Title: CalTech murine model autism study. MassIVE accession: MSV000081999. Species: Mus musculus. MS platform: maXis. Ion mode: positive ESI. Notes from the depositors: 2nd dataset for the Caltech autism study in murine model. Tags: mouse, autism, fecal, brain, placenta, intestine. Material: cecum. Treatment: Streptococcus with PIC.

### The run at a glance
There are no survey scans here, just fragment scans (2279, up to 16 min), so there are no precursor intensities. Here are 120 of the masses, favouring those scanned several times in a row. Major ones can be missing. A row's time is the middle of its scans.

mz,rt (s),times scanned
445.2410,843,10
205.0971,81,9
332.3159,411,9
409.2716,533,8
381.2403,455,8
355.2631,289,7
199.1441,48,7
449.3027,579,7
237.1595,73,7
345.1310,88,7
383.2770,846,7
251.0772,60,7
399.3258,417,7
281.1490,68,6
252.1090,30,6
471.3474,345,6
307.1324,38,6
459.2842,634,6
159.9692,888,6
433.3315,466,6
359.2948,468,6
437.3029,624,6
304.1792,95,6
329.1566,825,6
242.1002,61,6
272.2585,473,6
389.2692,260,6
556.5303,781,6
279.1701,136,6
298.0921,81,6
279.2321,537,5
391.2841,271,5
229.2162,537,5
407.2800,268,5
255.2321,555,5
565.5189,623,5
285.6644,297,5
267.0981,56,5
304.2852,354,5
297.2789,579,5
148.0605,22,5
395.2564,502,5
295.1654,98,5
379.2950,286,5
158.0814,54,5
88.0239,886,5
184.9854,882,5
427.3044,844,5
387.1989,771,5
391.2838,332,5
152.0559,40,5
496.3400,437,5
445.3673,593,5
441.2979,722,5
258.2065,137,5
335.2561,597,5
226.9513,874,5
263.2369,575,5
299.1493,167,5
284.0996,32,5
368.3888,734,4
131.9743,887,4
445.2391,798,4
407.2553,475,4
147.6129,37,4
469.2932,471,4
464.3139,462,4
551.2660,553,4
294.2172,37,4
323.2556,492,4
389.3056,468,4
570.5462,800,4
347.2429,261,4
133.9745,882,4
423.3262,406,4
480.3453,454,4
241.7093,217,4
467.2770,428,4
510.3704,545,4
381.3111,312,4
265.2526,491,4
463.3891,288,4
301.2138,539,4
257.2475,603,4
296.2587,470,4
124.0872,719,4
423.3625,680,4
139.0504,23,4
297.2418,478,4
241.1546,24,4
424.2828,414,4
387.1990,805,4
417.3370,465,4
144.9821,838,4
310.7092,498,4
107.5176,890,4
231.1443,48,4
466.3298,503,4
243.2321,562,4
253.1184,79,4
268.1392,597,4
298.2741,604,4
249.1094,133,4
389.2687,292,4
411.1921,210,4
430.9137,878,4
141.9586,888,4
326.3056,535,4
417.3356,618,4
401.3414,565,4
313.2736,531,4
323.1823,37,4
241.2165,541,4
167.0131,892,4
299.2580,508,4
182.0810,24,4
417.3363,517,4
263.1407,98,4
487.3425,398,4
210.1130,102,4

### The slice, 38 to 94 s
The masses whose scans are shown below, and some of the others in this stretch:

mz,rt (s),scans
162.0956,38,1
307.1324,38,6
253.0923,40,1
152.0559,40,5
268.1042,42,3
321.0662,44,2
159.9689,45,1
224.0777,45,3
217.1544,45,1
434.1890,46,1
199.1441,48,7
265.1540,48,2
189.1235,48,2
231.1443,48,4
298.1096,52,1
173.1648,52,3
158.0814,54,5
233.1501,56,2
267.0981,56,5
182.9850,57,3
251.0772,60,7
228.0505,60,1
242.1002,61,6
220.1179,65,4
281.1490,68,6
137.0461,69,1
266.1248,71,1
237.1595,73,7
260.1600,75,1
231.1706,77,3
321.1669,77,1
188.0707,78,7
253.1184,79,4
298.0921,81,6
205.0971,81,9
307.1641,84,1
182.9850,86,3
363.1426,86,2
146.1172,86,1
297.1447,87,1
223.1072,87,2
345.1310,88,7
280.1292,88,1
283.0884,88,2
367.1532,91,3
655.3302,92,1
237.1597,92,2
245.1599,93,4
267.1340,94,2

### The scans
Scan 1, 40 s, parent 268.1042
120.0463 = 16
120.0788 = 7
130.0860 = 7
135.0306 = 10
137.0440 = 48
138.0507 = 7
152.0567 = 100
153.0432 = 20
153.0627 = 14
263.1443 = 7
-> Ion C10H14N5O4+, likely [M+H]+ of C10H13N5O4; structure open.
Candidates for C10H13N5O4 [M+H]+, with the chance of each:
- Nc1nc(=O)c2ncn(C3OC(CO)CC3O)c2[nH]1, p=0.06
- 2'-Deoxyguanosine, N=c1nc(O)c2ncn(C3CC(O)C(CO)O3)c2[nH]1, p=0.06
- not listed, p=0.88
Fragment ions:
- 152.0567 = C5H6N5O+
- 135.0306 = C5H3N4O+
- 130.0860 = C6H12NO2+

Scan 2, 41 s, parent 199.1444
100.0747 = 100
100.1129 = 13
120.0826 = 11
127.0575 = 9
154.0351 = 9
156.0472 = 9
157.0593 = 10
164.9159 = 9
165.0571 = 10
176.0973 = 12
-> Ion formula probably C10H19N2O2+.
Fragment ions:
- 100.1129 = C6H14N+ (C4H5NO2 lost)
- 100.0747 = C5H10NO+ (C5H9NO lost)

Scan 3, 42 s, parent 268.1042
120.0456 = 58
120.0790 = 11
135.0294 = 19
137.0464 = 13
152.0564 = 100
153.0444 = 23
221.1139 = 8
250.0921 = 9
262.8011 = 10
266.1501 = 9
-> Ion C10H14N5O4+, likely [M+H]+ of C10H13N5O4; structure open.
Candidates for C10H13N5O4 [M+H]+, with the chance of each:
- Nc1nc(=O)c2ncn(C3OC(CO)CC3O)c2[nH]1, p=0.14
- Oxetanocin G, N=c1nc(O)c2ncn(C3OC(CO)C3CO)c2[nH]1, p=0.05
- 2'-Deoxyguanosine, N=c1nc(O)c2ncn(C3CC(O)C(CO)O3)c2[nH]1, p=0.05
- not listed, p=0.76
Fragment ions:
- 250.0921 = C10H12N5O3+ (H2O lost)
- 152.0564 = C5H6N5O+
- 137.0464 = C5H5N4O+
- 135.0294 = C5H3N4O+
- 120.0456 = C7H6NO+

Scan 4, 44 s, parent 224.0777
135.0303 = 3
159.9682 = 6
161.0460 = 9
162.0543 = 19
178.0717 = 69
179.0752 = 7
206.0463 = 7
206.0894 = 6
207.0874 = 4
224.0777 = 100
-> Ion C8H10N5O3+, likely [M+H]+ of C8H9N5O3; structure open.
Candidates for C8H9N5O3 [M+H]+, with the chance of each:
- 2-[(6-oxo-1,7-dihydropurin-2-yl)amino]propanoic acid, CC(Nc1nc2nc[nH]c2c(=O)[nH]1)C(=O)O, p=0.20
- 2-(2-amino-6-oxo-7H-purin-1-yl)propanoic acid, CC(C(=O)O)n1c(N)nc2nc[nH]c2c1=O, p=0.06
- not listed, p=0.74
Fragment ions:
- 224.0777 = C8H10N5O3+ precursor
- 178.0717 = C7H8N5O+ (CH2O2 lost)
- 161.0460 = C7H5N4O+ (CH5NO2 lost)
- 135.0303 = C5H3N4O+ (C3H7NO2 lost)

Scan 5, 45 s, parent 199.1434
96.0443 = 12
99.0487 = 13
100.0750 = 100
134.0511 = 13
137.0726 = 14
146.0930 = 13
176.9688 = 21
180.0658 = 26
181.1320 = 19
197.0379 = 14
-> Ion formula probably C10H19N2O2+.

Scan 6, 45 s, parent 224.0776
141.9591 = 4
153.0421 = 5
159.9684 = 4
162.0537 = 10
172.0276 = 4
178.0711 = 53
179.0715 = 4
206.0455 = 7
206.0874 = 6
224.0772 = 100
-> Ion C8H10N5O3+, likely [M+H]+ of C8H9N5O3; structure open. This scan alone may not settle the call.
Fragment ions:
- 224.0772 = C8H10N5O3+ precursor
- 178.0711 = C7H8N5O+ (CH2O2 lost)

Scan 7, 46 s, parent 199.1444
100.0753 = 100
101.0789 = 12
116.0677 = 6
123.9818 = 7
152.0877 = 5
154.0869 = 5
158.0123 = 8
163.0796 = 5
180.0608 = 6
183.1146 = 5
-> Ion formula probably C10H19N2O2+.
Fragment ions:
- 154.0869 = C8H12NO2+ (C2H7N lost)
- 100.0753 = C5H10NO+ (C5H9NO lost)

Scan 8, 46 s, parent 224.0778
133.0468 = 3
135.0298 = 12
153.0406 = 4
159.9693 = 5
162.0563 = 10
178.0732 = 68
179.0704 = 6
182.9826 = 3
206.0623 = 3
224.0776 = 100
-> Ion C8H10N5O3+, likely [M+H]+ of C8H9N5O3; structure open.
Fragment ions:
- 224.0776 = C8H10N5O3+ precursor
- 178.0732 = C7H8N5O+ (CH2O2 lost)
- 153.0406 = C5H5N4O2+ (C3H5NO lost)
- 135.0298 = C5H3N4O+ (C3H7NO2 lost)

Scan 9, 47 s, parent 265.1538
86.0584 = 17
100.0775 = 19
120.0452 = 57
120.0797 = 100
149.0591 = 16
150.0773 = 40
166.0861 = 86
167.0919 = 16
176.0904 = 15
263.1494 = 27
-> Ion formula probably C14H21N2O3+. Likely class: Carboxylic acids and derivatives.
Candidates for C14H20N2O3 [M+H]+, with the chance of each:
- 2-(5-aminopentanoylamino)-3-phenylpropanoic acid, NCCCCC(=O)NC(Cc1ccccc1)C(=O)O, p=0.37
- not listed, p=0.63
Fragment ions:
- 166.0861 = C9H12NO2+ (C5H9NO lost)
- 149.0591 = C9H9O2+
- 120.0797 = C8H10N+
- 120.0452 = C7H6NO+

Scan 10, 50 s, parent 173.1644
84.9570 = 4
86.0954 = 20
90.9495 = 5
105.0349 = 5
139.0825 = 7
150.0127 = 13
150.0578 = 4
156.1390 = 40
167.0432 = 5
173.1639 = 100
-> Ion C9H21N2O+, likely [M+H]+ of C9H20N2O; structure open.
Candidates for C9H20N2O [M+H]+, with the chance of each:
- 5-morpholin-4-ylpentan-1-amine, NCCCCCN1CCOCC1, p=0.20
- N-(5-aminopentyl)-2-methylpropanamide, CC(C)C(=O)NCCCCCN, p=0.06
- not listed, p=0.74
Fragment ions:
- 173.1639 = C9H21N2O+ precursor
- 156.1390 = C9H18NO+ (NH3 lost)
- 86.0954 = C5H12N+ (C4H9NO lost)

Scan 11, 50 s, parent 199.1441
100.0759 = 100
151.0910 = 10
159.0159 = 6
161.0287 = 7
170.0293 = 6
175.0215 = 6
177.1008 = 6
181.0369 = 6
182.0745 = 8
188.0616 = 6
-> The ion is C10H19N2O2+.
Fragment ions:
- 100.0759 = C5H10NO+ (C5H9NO lost)

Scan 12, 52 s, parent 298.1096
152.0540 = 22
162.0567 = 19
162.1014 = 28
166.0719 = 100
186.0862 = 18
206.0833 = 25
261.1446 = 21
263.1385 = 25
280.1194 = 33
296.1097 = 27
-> No confident formula. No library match.

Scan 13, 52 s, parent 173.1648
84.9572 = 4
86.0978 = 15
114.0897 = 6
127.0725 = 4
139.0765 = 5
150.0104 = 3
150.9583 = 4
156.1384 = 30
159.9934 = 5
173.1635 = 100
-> Ion C9H21N2O+, likely [M+H]+ of C9H20N2O; structure open.

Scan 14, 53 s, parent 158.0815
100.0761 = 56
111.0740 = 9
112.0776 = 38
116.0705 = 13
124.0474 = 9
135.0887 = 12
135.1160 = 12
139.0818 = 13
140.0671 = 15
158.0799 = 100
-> Ion C7H12NO3+, likely [M+H]+ of C7H11NO3; structure open.

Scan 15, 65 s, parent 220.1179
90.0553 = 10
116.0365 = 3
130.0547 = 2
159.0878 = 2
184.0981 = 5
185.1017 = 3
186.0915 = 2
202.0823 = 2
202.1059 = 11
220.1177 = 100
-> The ion is C9H18NO5+.
Candidates for C9H17NO5 [M+H]+, with the chance of each:
- pantothenic acid, CC(C)(CO)C(O)C(=O)NCCC(=O)O, p=0.48
- Hyacinthacine c4, CC1C(O)C(O)C2C(O)C(O)C(CO)N12, p=0.10
- 3-[(2,4-dihydroxy-4-methylpentanoyl)amino]propanoic acid, CC(C)(O)CC(O)C(=O)NCCC(=O)O, p=0.04
- not listed, p=0.38
Fragment ions:
- 220.1177 = C9H18NO5+ precursor
- 202.1059 = C9H16NO4+ (H2O lost)
- 184.0981 = C9H14NO3+ (2 H2O lost)
- 90.0553 = C3H8NO2+

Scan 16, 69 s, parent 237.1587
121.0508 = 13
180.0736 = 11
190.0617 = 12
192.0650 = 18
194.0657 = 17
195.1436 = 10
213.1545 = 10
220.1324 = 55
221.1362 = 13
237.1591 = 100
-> The ion is C13H21N2O2+. This scan alone may not settle the call.

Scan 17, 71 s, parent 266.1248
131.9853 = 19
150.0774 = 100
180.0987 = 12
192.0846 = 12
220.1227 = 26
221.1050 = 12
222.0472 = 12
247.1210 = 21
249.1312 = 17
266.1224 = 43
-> Precursor loses CH3NO to 221.1050. No confident formula. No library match.

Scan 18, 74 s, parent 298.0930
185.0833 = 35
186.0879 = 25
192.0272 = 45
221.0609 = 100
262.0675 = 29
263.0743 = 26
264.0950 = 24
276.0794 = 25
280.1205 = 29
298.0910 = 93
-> No confident formula. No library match.

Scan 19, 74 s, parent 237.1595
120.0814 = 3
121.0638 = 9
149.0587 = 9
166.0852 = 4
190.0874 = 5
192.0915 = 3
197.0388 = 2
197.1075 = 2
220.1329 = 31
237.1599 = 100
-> Ion C13H21N2O2+, likely [M+H]+ of C13H20N2O2; structure open.
Fragment ions:
- 237.1599 = C13H21N2O2+ precursor
- 220.1329 = C13H18NO2+ (NH3 lost)
- 166.0852 = C9H12NO2+ (C4H9N lost)
- 149.0587 = C9H9O2+ (C4H12N2 lost)
- 121.0638 = C8H9O+
- 120.0814 = C8H10N+

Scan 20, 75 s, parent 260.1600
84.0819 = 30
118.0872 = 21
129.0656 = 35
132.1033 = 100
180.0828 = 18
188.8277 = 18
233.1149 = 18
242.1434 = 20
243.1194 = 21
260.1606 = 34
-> The ion is C11H22N3O4+. This scan alone may not settle the call.

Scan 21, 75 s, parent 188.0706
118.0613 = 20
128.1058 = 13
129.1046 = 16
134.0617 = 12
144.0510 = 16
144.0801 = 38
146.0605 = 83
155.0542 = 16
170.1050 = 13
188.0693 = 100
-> The ion is C11H10NO2+.

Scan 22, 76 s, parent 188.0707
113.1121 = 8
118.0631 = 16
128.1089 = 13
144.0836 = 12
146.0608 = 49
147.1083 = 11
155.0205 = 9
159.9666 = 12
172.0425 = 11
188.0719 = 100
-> The ion is C11H10NO2+.

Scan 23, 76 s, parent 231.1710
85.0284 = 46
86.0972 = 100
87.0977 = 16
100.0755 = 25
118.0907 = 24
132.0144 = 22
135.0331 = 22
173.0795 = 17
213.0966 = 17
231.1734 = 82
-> By mass alone: 86.0972 C5H12N+, 85.0284 C4H5O2+. Commonly read as 86.0972 (leucine or isoleucine immonium), though other structures fit. Ranked ion formulas (unconfirmed): C11H23N2O3+, score 0.26. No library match.

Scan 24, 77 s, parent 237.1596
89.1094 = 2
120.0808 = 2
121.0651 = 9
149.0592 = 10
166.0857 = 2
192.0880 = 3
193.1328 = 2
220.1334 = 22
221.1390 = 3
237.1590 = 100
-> Ion C13H21N2O2+, likely [M+H]+ of C13H20N2O2; structure open.
Candidates for C13H20N2O2 [M+H]+, with the chance of each:
- N-(4-aminobutyl)-3-(2-hydroxyphenyl)propanamide, NCCCCNC(=O)CCc1ccccc1O, p=0.31
- N-(4-aminobutyl)-3-(4-hydroxyphenyl)propanimidic acid, NCCCCNC(=O)CCc1ccc(O)cc1, p=0.09
- not listed, p=0.60
Fragment ions:
- 237.1590 = C13H21N2O2+ precursor
- 220.1334 = C13H18NO2+ (NH3 lost)
- 193.1328 = C11H17N2O+ (C2H4O lost)
- 166.0857 = C9H12NO2+ (C4H9N lost)
- 149.0592 = C9H9O2+ (C4H12N2 lost)
- 121.0651 = C8H9O+
- 120.0808 = C8H10N+

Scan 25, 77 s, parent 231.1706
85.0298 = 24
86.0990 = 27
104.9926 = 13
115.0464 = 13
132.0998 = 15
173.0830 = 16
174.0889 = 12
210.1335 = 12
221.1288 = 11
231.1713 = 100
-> The ion is C11H23N2O3+. This scan alone may not settle the call.

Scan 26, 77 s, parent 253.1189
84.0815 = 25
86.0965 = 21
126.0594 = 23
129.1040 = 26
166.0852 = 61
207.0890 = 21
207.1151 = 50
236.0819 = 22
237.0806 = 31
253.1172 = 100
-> Ion formula probably C12H17N2O4+. This scan alone may not settle the call.

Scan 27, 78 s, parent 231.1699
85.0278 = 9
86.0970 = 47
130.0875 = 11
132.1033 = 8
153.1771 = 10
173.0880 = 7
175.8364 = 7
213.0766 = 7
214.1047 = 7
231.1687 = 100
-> Ion formula probably C11H23N2O3+.

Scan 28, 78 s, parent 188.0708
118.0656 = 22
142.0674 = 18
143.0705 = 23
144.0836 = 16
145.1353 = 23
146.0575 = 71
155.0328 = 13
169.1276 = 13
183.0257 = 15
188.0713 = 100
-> The ion is C11H10NO2+.

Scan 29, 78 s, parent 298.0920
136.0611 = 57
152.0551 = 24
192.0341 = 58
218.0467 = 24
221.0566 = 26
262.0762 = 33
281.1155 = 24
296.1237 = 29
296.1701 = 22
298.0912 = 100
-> Ion formula probably C13H16NO7+. This scan alone may not settle the call.

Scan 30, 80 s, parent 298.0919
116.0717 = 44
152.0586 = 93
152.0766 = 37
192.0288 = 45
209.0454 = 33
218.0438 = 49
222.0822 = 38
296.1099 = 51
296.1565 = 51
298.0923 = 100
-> Ion formula probably C13H16NO7+. This scan alone may not settle the call.

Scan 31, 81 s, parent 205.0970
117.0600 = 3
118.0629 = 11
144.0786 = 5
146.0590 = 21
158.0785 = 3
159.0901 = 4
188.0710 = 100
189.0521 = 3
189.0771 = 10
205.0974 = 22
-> [M+H]+ of C11H12N2O2, probably Tryptophan, NC(Cc1c[nH]c2ccccc12)C(=O)O. This scan alone may not settle the call.
Candidates for C11H12N2O2 [M+H]+, with the chance of each:
- Tryptophan, NC(Cc1c[nH]c2ccccc12)C(=O)O, p=0.84
- not listed, p=0.16
Fragment ions:
- 205.0974 = C11H13N2O2+ precursor
- 188.0710 = C11H10NO2+ (NH3 lost)
- 146.0590 = C9H8NO+ (C2H5NO lost)

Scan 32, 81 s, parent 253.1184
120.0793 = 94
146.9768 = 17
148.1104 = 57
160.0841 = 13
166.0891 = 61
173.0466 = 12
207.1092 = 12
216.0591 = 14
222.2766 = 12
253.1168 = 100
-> Tentatively Ser-phe, NC(CO)C(=O)NC(Cc1ccccc1)C(=O)O or a related isomer (C12H16N2O4, [M+H]+).

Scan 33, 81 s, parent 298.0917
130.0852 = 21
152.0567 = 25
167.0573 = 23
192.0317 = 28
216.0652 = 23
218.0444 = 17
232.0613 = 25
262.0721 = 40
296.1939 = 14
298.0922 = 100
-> Ion formula probably C13H16NO7+.
Fragment ions:
- 298.0922 = C13H16NO7+ precursor
- 262.0721 = C13H12NO5+ (2 H2O lost)
- 232.0613 = C12H10NO4+
- 218.0444 = C11H8NO4+
- 216.0652 = C12H10NO3+
- 152.0567 = C4H10NO5+
- 130.0852 = C6H12NO2+

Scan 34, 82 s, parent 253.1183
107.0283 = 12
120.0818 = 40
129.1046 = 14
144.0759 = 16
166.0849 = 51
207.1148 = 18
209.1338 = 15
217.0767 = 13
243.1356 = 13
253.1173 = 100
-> Ion C12H17N2O4+, likely [M+H]+ of C12H16N2O4; structure open.

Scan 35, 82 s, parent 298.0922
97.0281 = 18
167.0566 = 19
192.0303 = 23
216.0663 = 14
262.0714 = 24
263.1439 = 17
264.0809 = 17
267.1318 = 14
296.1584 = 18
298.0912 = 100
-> Ion formula probably C13H16NO7+. This scan alone may not settle the call.

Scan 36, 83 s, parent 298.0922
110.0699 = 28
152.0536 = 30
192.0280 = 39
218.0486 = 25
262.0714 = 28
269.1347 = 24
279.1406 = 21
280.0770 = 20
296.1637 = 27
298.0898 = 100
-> Ion formula probably C13H16NO7+.

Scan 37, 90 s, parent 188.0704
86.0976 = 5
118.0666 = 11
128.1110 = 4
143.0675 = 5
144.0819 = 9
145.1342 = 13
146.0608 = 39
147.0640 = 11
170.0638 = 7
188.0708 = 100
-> Comes out with scan 31, and together they fit one molecule, C11H12N2O2, as [M+H]+ there and [M+H-NH3]+ here. So this ion is probably C11H10NO2+.

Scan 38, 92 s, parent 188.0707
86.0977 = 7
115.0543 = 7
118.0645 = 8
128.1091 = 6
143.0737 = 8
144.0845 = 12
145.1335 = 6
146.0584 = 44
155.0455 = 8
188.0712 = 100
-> Elutes with scan 31, and together they fit one molecule, C11H12N2O2, as [M+H]+ there and [M+H-NH3]+ here. The ion is then C11H10NO2+.

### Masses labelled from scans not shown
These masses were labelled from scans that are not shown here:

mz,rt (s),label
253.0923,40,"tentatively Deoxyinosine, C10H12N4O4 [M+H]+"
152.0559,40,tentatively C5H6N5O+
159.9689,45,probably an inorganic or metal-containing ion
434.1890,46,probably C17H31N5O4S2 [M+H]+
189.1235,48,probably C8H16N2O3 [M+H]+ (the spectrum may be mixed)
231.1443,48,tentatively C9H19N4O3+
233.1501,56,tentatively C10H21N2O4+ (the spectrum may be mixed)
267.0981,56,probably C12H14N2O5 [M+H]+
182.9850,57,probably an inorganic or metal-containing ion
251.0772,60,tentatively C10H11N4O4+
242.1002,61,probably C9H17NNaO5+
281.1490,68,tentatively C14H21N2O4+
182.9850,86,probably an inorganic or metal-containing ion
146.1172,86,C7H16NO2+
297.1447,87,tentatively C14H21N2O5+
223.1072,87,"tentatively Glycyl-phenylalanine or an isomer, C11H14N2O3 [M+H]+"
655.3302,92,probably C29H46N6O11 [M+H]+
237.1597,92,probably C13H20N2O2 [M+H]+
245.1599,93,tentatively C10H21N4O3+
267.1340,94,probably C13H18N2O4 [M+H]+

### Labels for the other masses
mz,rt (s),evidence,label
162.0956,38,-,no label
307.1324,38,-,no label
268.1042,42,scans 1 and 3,probably C10H13N5O4 [M+H]+
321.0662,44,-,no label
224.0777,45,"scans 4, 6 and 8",probably C8H9N5O3 [M+H]+
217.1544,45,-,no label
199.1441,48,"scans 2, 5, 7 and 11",tentatively C10H19N2O2+
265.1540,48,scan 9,tentatively C14H21N2O3+
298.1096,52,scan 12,no label
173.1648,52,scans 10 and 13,probably C9H20N2O [M+H]+
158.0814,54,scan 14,probably C7H11NO3 [M+H]+
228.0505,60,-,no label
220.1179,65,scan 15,C9H18NO5+
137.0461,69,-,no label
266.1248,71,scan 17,no label
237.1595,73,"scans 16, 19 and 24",probably C13H20N2O2 [M+H]+
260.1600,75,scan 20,probably C11H22N3O4+
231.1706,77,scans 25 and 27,probably C11H23N2O3+
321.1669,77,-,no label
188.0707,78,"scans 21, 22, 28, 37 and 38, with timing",probably [M+H-NH3]+ of the molecule that gives 205.0971 (likely Tryptophan)
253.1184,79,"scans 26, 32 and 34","tentatively Ser-phe or an isomer, C12H16N2O4 [M+H]+"
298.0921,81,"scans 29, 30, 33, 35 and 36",tentatively C13H16NO7+
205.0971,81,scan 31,"likely Tryptophan, C11H12N2O2 [M+H]+"
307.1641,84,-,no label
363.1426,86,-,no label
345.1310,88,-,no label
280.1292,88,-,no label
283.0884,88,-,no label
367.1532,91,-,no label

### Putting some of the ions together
- At 81 s, 2 masses probably come from one molecule, likely Tryptophan (C11H12N2O2): 205.0971 [M+H]+ and 188.0707 [M+H-NH3]+.